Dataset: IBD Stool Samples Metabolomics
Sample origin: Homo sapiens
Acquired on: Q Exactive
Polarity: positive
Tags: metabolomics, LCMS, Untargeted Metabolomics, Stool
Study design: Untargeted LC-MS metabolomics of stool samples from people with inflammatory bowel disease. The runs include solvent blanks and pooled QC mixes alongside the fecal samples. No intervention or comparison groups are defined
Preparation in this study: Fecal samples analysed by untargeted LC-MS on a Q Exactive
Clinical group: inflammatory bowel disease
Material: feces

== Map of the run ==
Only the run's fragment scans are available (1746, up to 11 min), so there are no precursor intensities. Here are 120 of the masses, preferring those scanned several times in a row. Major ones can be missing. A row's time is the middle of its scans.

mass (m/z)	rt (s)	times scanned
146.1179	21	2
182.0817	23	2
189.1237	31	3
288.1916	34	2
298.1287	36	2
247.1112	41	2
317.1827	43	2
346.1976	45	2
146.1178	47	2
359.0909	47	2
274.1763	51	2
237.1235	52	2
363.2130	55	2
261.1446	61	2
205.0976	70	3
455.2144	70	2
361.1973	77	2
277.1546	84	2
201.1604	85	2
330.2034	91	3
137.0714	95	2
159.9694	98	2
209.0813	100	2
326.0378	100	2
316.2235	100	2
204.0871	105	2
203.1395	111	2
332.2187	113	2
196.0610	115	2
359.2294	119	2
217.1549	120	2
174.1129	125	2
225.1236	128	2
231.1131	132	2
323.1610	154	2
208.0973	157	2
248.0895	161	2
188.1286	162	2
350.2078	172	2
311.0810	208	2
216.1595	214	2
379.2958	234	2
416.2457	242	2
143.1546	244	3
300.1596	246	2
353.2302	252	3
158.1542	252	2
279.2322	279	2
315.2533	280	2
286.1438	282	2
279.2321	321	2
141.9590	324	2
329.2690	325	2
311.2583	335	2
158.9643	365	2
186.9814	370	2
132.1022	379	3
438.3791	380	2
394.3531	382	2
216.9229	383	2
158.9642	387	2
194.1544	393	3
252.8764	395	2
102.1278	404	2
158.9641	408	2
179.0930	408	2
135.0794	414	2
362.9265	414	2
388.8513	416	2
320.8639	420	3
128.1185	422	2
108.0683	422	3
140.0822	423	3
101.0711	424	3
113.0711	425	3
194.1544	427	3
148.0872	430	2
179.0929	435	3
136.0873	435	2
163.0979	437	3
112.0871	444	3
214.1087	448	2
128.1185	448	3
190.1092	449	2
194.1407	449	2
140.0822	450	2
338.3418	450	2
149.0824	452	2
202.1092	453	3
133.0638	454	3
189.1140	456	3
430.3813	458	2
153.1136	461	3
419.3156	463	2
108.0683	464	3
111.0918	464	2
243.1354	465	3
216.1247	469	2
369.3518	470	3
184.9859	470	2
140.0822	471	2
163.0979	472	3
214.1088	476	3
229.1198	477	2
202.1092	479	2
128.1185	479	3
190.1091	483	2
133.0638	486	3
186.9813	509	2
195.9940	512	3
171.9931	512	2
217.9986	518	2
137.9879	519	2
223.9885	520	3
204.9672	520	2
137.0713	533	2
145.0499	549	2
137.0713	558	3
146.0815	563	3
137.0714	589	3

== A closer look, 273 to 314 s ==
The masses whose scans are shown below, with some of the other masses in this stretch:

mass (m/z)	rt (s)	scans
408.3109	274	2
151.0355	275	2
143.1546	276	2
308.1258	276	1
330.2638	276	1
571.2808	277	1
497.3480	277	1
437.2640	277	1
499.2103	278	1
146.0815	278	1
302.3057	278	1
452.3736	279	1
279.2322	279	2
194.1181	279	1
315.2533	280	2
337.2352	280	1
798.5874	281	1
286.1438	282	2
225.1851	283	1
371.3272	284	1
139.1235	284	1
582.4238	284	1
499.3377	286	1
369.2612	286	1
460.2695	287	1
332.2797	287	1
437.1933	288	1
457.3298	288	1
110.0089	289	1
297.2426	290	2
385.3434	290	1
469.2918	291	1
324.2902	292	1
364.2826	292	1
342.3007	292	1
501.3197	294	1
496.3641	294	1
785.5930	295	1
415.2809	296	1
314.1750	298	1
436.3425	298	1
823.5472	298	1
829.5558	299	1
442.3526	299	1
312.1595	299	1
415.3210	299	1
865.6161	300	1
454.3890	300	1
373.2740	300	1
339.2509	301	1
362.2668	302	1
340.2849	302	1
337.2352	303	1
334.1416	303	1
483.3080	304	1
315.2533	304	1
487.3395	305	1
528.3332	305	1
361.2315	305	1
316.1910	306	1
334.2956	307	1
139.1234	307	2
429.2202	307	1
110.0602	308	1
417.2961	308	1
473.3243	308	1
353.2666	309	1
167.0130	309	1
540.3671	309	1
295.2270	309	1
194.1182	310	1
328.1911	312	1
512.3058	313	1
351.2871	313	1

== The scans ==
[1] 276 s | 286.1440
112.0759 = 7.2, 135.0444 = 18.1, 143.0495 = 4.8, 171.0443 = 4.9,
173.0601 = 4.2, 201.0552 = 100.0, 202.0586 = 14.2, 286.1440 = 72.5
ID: Assigned ions: 201.0552 C12H9O3+, 135.0444 C8H7O2+, 112.0759 C6H10NO+. Neutral formula C17H19NO3 ([M+H]+); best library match Piperine, SMILES O=C(C=CC=Cc1ccc2c(c1)OCO2)N1CCCCC1.

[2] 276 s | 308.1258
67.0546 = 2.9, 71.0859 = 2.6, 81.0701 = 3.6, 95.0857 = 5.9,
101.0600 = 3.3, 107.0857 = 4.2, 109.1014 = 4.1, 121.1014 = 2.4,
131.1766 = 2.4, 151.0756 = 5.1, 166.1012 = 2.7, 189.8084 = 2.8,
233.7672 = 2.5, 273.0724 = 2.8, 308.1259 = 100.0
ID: [M+Na]+ of C17H19NO3, probably Piperine, O=C(C=CC=Cc1ccc2c(c1)OCO2)N1CCCCC1. Another ion of the same compound would help confirm this. Confidence 0.86.

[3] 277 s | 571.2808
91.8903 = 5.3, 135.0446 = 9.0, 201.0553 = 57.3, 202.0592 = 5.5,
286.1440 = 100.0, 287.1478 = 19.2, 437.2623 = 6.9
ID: Elutes with scan 1, and together they fit one molecule, C17H19NO3, as [M+H]+ there and [2M+H]+ here. The ion is then C34H39N2O6+.

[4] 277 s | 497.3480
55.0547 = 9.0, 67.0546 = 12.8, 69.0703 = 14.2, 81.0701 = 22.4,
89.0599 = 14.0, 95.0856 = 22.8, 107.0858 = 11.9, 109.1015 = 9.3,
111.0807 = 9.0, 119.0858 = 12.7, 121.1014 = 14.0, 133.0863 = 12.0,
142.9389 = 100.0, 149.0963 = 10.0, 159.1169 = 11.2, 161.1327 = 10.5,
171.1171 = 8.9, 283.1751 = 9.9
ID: Fragments with one fitting formula: 121.1014 C9H13+, 95.0856 C7H11+, 89.0599 C4H9O2+, 81.0701 C6H9+, 69.0703 C5H9+.

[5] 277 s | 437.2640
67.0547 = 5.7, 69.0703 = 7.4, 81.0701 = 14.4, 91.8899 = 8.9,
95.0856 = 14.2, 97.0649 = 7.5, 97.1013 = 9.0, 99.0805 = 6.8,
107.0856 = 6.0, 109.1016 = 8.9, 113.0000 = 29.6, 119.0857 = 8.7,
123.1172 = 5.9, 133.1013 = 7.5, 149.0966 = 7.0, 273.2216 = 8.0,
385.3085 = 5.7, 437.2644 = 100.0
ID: Fragments with one fitting formula: 119.0857 C9H11+, 109.1016 C8H13+, 97.1013 C7H13+, 95.0856 C7H11+, 81.0701 C6H9+.

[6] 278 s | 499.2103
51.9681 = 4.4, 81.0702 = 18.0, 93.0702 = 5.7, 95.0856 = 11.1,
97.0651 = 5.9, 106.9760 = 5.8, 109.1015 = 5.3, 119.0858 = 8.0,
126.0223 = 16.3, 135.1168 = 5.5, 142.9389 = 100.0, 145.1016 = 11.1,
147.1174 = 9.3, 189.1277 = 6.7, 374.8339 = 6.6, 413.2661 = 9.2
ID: Fragments with one fitting formula: 147.1174 C11H15+, 145.1016 C11H13+, 119.0858 C9H11+, 95.0856 C7H11+, 81.0702 C6H9+.

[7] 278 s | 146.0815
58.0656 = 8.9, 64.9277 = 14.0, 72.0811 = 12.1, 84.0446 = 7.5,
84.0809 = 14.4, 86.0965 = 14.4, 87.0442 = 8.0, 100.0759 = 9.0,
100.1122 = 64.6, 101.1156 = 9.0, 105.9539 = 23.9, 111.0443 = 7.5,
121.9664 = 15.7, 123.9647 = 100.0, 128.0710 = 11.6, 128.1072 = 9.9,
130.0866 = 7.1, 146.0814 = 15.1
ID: Fragments: 128.0710 C6H10NO2+, 84.0809 C5H10N+, 72.0811 C4H10N+. Best ion formula, uncertain: C6H12NO3+. Some main peaks are unassigned, so the spectrum may be mixed.

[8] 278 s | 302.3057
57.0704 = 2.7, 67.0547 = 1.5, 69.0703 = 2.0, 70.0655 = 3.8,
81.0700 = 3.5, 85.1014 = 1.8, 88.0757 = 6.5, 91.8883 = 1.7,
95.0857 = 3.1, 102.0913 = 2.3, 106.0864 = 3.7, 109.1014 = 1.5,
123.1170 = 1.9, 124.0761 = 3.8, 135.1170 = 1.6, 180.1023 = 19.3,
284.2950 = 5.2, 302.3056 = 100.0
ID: Assigned ions: 284.2950 C18H38NO+, 95.0857 C7H11+, 81.0700 C6H9+, 57.0704 C4H9+. The ion is C18H40NO2+. Confidence 1.00.

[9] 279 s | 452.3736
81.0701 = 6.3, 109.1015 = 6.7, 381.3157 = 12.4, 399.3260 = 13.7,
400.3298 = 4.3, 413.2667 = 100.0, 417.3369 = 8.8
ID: Fragment formulas: 417.3369 C27H45O3+, 399.3260 C27H43O2+, 381.3157 C27H41O+. Best ion formula, uncertain: C27H50NO4+. Some main peaks are unassigned, so the spectrum may be mixed.

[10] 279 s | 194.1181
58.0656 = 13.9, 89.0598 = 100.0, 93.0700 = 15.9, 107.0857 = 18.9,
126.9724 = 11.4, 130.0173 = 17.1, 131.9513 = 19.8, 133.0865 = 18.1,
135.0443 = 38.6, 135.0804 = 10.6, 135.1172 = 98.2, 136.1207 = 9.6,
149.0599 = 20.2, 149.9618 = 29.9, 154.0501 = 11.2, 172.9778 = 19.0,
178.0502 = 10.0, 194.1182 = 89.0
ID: Best ion formula, uncertain: C11H16NO2+. This scan alone may not settle the call. Confidence 0.78.
Structure candidates, most likely first: (3-carboxyphenyl)methyl-trimethylazanium, C[N+](C)(C)Cc1cccc(C(=O)O)c1 as [M]+ 0.24; (4-carboxyphenyl)methyl-trimethylazanium, C[N+](C)(C)Cc1ccc(C(=O)O)cc1 as [M]+ 0.13; 1,3-Benzodioxolylbutanamine, CCC(N)Cc1ccc2c(c1)OCO2 as [M+H]+ 0.05; something else 0.58

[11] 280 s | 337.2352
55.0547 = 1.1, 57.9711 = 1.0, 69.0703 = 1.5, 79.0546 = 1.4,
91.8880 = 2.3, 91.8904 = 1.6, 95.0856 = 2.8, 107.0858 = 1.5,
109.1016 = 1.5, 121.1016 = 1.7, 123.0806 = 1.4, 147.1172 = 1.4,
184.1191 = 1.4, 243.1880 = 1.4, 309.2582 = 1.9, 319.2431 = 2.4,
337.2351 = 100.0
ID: Likely formula C18H34O4 ([M+Na]+, ion C18H34NaO4+). Another ion of the same compound would help confirm this. Confidence 0.76.

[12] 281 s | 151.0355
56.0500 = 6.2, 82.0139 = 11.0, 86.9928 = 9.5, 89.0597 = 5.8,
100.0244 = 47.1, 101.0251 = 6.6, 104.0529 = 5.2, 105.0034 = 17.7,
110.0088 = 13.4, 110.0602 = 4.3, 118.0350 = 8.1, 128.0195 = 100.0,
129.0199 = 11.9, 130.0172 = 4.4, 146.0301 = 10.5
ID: Likely magnesium adduct ion: MgC5H7N2O2+. Confidence 0.79.

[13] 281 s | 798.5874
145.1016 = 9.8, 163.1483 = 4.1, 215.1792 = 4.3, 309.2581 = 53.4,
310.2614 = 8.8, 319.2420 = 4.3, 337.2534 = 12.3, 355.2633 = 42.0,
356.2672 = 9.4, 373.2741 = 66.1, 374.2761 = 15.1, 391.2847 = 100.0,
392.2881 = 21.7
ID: Best ion formula, uncertain: C48H80NO8+. Another ion of the same compound would help confirm this. Confidence 0.85.

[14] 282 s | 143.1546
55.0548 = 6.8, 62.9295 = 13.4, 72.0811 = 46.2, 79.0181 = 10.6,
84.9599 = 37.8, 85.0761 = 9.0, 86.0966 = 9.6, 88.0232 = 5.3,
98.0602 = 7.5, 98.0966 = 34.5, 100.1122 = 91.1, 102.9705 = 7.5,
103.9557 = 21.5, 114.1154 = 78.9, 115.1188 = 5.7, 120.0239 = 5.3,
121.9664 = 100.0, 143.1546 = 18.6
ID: Peaks explained: 100.1122 C6H14N+, 98.0966 C6H12N+, 86.0966 C5H12N+, 85.0761 C4H9N2+, 72.0811 C4H10N+, 55.0548 C4H7+. Likely formula C8H18N2 ([M+H]+, ion C8H19N2+). Confidence 0.80.

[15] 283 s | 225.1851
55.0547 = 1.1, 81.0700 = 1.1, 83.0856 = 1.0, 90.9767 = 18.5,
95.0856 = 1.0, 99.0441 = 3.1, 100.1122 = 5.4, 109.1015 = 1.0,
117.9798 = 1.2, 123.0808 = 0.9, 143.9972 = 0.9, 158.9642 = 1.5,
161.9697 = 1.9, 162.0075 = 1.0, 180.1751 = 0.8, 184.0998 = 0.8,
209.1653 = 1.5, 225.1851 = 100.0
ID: Best ion formula, uncertain: C14H25O2+. This spectrum alone may not be enough to confirm it.

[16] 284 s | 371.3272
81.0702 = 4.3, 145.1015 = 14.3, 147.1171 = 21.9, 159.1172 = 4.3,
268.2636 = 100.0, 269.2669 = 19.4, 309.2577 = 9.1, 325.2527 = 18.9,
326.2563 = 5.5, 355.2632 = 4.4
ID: Assigned product ions: 268.2636 C17H34NO+, 147.1171 C11H15+, 145.1015 C11H13+, 81.0702 C6H9+. Best ion formula, uncertain: C21H43N2O3+. Confidence 0.89.

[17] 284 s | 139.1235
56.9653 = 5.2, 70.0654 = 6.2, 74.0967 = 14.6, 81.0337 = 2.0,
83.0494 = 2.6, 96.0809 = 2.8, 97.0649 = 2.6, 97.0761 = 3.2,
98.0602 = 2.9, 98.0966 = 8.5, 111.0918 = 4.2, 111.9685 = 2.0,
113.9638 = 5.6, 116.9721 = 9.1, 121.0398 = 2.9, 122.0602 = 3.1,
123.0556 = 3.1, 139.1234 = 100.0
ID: Best ion formula, uncertain: C8H15N2+. This scan alone may not settle the call.

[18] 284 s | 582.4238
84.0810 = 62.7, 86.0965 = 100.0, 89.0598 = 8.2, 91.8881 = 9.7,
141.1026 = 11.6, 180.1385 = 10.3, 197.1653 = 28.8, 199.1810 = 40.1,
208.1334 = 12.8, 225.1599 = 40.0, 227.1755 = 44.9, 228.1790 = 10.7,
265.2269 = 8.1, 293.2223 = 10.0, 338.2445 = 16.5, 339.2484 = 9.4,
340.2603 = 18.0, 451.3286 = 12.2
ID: Fragments: 227.1755 C12H23N2O2+, 199.1810 C11H23N2O+, 86.0965 C5H12N+, 84.0810 C5H10N+. Best ion formula, uncertain: C30H56N5O6+. Confidence 0.88.

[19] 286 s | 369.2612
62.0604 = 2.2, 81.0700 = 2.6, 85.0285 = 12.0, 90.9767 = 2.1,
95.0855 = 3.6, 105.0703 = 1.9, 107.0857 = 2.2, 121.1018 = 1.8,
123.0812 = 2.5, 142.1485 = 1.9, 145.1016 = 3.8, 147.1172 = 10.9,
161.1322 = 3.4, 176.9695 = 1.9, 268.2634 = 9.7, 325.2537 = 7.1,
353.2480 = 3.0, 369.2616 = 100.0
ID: Best ion formula, uncertain: C19H38NaO5+. Another ion of the same compound would help confirm this. Confidence 0.69.

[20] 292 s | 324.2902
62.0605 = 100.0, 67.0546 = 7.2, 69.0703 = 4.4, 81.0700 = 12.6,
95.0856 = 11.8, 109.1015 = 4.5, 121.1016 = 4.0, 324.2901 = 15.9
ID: Fragments: 95.0856 C7H11+, 81.0700 C6H9+, 67.0546 C5H7+, 62.0605 C2H8NO+. The ion is C20H38NO2+. Confidence 1.00.

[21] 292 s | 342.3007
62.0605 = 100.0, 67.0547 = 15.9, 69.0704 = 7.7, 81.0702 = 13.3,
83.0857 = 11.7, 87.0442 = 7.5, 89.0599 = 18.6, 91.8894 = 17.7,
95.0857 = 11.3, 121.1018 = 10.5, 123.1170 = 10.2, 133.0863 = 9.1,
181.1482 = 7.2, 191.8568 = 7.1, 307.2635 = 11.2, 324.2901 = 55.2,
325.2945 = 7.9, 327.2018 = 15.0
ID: Fragment formulas: 324.2901 C20H38NO2+, 62.0605 C2H8NO+. Tentatively the lipid NAE 18:1;O (C20H39NO3, [M+H]+). Confidence 0.93.

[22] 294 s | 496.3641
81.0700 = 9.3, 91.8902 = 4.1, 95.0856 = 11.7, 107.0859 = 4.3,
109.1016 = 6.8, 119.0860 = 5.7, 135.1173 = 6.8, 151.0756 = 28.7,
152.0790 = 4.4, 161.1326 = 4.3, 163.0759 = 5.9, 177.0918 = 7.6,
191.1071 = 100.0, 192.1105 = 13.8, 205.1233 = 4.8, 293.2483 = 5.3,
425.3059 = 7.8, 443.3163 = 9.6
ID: Peaks explained: 443.3163 C28H43O4+, 425.3059 C28H41O3+, 191.1071 C12H15O2+, 151.0756 C9H11O2+, 95.0856 C7H11+, 81.0700 C6H9+. Likely formula C28H46O6 ([M+NH4]+, ion C28H50NO6+). Confidence 0.95.

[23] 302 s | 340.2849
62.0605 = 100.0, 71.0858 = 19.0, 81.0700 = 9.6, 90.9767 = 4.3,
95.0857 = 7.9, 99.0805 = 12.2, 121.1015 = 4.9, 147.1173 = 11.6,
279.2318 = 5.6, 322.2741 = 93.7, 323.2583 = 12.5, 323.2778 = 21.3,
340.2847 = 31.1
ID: Peaks explained: 322.2741 C20H36NO2+, 62.0605 C2H8NO+. The ion is C20H38NO3+. Confidence 1.00.

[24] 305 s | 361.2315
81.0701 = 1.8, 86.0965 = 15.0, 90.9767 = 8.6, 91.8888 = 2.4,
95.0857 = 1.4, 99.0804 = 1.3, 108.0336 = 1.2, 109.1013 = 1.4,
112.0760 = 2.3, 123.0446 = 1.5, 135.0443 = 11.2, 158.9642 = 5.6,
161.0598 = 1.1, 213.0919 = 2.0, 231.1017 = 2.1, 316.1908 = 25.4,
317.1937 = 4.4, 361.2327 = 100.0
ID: Fragments with one fitting formula: 123.0446 C7H7O2+, 112.0760 C6H10NO+, 95.0857 C7H11+, 86.0965 C5H12N+, 81.0701 C6H9+. Often a marker: 86.0965 (leucine or isoleucine immonium); isomers are possible.

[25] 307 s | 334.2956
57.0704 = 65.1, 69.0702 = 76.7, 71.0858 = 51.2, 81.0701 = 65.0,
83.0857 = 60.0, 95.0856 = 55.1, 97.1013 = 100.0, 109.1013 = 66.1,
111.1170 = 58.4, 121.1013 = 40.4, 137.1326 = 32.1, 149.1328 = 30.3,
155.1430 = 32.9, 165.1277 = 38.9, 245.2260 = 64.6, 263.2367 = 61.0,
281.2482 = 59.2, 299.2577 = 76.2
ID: Assigned product ions: 299.2577 C18H35O3+, 97.1013 C7H13+, 69.0702 C5H9+. C18H36O4, [M+NH4]+: 9,10-Dihydroxystearic acid or an isomer (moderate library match). CCCCCCCCC(O)C(O)CCCCCCCC(=O)O The spectrum does not place double bonds or branches.

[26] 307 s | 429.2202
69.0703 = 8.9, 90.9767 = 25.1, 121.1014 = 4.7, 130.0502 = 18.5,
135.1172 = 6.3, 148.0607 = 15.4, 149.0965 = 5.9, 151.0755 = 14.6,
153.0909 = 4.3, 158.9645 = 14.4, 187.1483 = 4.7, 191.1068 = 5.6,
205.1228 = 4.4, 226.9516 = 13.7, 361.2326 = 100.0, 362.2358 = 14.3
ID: Fragments with one fitting formula: 149.0965 C10H13O+, 148.0607 C5H10NO4+, 135.1172 C10H15+, 130.0502 C5H8NO3+, 69.0703 C5H9+.

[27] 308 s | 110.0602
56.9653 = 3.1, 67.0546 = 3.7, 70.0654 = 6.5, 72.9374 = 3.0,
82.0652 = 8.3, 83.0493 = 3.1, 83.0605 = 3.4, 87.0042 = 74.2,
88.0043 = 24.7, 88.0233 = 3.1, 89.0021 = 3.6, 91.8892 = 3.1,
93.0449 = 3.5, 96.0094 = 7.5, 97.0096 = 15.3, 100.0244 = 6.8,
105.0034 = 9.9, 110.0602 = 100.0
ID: The ion is C6H8NO+. Another ion of the same compound would help confirm this. Some main peaks are unassigned, so the spectrum may be mixed.

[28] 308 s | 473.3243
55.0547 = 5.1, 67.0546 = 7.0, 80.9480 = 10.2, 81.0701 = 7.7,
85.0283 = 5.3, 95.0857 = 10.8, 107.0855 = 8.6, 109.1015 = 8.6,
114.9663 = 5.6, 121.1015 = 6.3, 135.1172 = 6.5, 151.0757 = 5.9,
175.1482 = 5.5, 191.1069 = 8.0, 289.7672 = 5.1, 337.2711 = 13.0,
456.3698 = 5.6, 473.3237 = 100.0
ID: [M+Na]+ of C27H46O5; best candidate, uncertain: trihydroxycholestanoic acid, CC(CCCC(C)C1CCC2C3C(O)CC4CC(O)CCC4(C)C3CC(O)C12C)C(=O)O. Another ion of the same compound would help confirm this. Confidence 0.68.

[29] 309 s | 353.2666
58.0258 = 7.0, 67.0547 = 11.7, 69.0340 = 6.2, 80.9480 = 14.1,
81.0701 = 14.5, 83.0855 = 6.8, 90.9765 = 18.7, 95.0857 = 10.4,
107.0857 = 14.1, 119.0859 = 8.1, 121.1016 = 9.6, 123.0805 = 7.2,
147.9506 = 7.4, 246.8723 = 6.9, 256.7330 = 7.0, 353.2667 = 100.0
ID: Best ion formula, uncertain: C19H38NaO4+. Another ion of the same compound would help confirm this. Confidence 0.79.

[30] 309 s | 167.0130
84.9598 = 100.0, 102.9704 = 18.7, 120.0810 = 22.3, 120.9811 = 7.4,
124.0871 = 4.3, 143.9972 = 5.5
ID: Likely calcium adduct ion: CaC5H7N2O2+. Confidence 0.86.

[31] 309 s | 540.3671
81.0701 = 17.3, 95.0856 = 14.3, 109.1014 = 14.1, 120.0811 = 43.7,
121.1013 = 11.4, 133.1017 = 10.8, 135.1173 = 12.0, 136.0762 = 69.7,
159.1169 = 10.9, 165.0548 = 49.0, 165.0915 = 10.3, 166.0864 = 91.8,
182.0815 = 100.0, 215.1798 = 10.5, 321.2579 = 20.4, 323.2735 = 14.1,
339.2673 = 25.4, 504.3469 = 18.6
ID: Peaks explained: 182.0815 C9H12NO3+, 166.0864 C9H12NO2+. Tentatively tyrosinolithocholic acid, CC(CCC(=O)NC(Cc1ccc(O)cc1)C(=O)O)C1CCC2C3CCC4CC(O)CCC4(C)C3CCC12C or a related isomer (C33H49NO5, [M+H]+). Confidence 0.52. Class: Steroids and steroid derivatives.
Structure candidates for C33H49NO5 [M+H]+, most likely first: tyrosinolithocholic acid, CC(CCC(=O)NC(Cc1ccc(O)cc1)C(=O)O)C1CCC2C3CCC4CC(O)CCC4(C)C3CCC12C 0.32; CC(CCC(=O)NC(Cc1ccc(O)cc1)C(=O)O)C1CCC2C3C(O)CC4CCCCC4(C)C3CCC12C (in silico) 0.04; something else 0.64

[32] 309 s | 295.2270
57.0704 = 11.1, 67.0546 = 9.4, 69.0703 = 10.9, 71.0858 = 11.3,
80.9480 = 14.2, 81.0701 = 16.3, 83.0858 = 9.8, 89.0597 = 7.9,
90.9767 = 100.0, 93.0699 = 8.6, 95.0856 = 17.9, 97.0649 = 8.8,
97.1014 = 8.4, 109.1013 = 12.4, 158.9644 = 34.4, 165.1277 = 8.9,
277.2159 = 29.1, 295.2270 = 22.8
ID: Assigned product ions: 277.2159 C18H29O2+, 109.1013 C8H13+, 95.0856 C7H11+, 81.0701 C6H9+, 71.0858 C5H11+, 57.0704 C4H9+. Likely formula C18H30O3 ([M+H]+, ion C18H31O3+). Some main peaks are unassigned, so the spectrum may be mixed.

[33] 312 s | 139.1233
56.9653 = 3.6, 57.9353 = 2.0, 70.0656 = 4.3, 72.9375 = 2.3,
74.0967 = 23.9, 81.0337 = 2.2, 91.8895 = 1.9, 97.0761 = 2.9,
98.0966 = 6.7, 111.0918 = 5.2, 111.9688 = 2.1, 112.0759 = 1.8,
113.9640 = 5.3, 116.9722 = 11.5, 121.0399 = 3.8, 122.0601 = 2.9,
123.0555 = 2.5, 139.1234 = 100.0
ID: Best ion formula, uncertain: C8H15N2+. This spectrum alone may not be enough to confirm it. Confidence 0.73.

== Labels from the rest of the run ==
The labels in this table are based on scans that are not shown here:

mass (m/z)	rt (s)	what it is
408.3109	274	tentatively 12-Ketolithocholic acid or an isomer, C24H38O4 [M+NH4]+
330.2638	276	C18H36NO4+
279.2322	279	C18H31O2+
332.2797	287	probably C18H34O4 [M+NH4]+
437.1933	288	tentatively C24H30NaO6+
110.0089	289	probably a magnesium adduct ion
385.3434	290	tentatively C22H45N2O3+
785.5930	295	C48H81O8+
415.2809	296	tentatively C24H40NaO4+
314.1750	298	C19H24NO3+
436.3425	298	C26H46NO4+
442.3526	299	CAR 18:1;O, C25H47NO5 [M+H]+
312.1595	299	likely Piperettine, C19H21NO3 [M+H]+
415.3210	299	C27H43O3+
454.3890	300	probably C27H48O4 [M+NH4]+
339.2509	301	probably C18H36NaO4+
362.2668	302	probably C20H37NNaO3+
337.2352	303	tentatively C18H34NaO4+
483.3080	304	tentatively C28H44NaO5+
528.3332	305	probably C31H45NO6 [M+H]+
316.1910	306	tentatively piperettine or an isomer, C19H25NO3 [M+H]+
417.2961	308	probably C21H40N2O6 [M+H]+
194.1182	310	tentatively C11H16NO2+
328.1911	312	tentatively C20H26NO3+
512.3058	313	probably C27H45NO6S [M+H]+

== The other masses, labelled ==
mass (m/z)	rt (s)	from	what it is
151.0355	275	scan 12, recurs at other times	probably a magnesium adduct ion (perhaps background, or a peak's tail)
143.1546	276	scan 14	probably C8H18N2 [M+H]+
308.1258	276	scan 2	likely Piperine, C17H19NO3 [M+Na]+
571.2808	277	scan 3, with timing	probably [2M+H]+ of the molecule that gives 286.1438 (putatively Piperine)
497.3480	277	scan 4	unknown
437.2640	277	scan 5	unknown
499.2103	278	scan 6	unknown
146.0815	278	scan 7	tentatively C6H12NO3+ (the spectrum may be mixed)
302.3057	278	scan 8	C18H40NO2+
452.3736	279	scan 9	tentatively C27H50NO4+ (the spectrum may be mixed)
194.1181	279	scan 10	tentatively C11H16NO2+
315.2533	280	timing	probably [M+H]+ of the molecule that gives 337.2352 (C18H34O4)
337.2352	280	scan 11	probably C18H34O4 [M+Na]+
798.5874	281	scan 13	tentatively C48H80NO8+
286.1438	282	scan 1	putatively Piperine, C17H19NO3 [M+H]+
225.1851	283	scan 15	tentatively C14H25O2+
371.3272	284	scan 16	tentatively C21H43N2O3+
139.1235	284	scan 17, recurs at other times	tentatively C8H15N2+ (perhaps background, or a peak's tail)
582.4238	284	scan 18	tentatively C30H56N5O6+
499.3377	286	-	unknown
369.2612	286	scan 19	tentatively C19H38NaO5+
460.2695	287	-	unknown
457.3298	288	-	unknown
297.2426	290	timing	probably [M+H-H2O]+ of the molecule that gives 332.2797 (C18H34O4)
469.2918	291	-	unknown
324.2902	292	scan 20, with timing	probably [M+H-H2O]+ of the molecule that gives 342.3007 (tentatively NAE 18:1;O)
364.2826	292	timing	probably [M+Na]+ of the molecule that gives 342.3007 (tentatively NAE 18:1;O)
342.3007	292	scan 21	tentatively NAE 18:1;O, C20H39NO3 [M+H]+
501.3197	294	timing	probably [M+Na]+ of the molecule that gives 496.3641 (C28H46O6)
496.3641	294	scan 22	probably C28H46O6 [M+NH4]+
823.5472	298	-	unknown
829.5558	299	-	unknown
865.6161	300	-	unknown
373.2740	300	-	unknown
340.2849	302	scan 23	C20H38NO3+
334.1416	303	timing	probably [M+Na]+ of the molecule that gives 312.1595 (likely Piperettine)
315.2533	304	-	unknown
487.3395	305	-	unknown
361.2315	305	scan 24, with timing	probably [M+2Na-H]+ of the molecule that gives 334.2956 (tentatively 9,10-Dihydroxystearic acid or an isomer)
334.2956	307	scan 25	tentatively 9,10-Dihydroxystearic acid or an isomer, C18H36O4 [M+NH4]+
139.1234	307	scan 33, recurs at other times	tentatively C8H15N2+ (perhaps background, or a peak's tail)
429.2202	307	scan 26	unknown
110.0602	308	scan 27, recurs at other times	probably C6H8NO+ (the spectrum may be mixed) (perhaps background, or a peak's tail)
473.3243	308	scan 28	tentatively trihydroxycholestanoic acid, C27H46O5 [M+Na]+
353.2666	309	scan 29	tentatively C19H38NaO4+
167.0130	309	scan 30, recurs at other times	probably a calcium adduct ion (perhaps background, or a peak's tail)
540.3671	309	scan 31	tentatively tyrosinolithocholic acid or an isomer, C33H49NO5 [M+H]+
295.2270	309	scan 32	probably C18H30O3 [M+H]+ (the spectrum may be mixed)
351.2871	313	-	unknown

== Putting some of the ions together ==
- At 280 s, 2 masses probably come from one molecule, C18H34O4: 337.2352 [M+Na]+ and 315.2533 [M+H]+.
- At 282 s, 2 masses probably come from one molecule, putatively Piperine (C17H19NO3): 286.1438 [M+H]+ and 571.2808 [2M+H]+.
- At 287 s, 2 masses probably come from one molecule, C18H34O4: 332.2797 [M+NH4]+ and 297.2426 [M+H-H2O]+.
- At 292 s, 3 masses probably come from one molecule, tentatively NAE 18:1;O (C20H39NO3): 342.3007 [M+H]+, 364.2826 [M+Na]+ and 324.2902 [M+H-H2O]+.
- At 294 s, 2 masses probably come from one molecule, C28H46O6: 496.3641 [M+NH4]+ and 501.3197 [M+Na]+.
- At 299 s, 2 masses probably come from one molecule, likely Piperettine (C19H21NO3): 312.1595 [M+H]+ and 334.1416 [M+Na]+.
- At 307 s, 2 masses probably come from one molecule, tentatively 9,10-Dihydroxystearic acid or an isomer (C18H36O4): 334.2956 [M+NH4]+ and 361.2315 [M+2Na-H]+.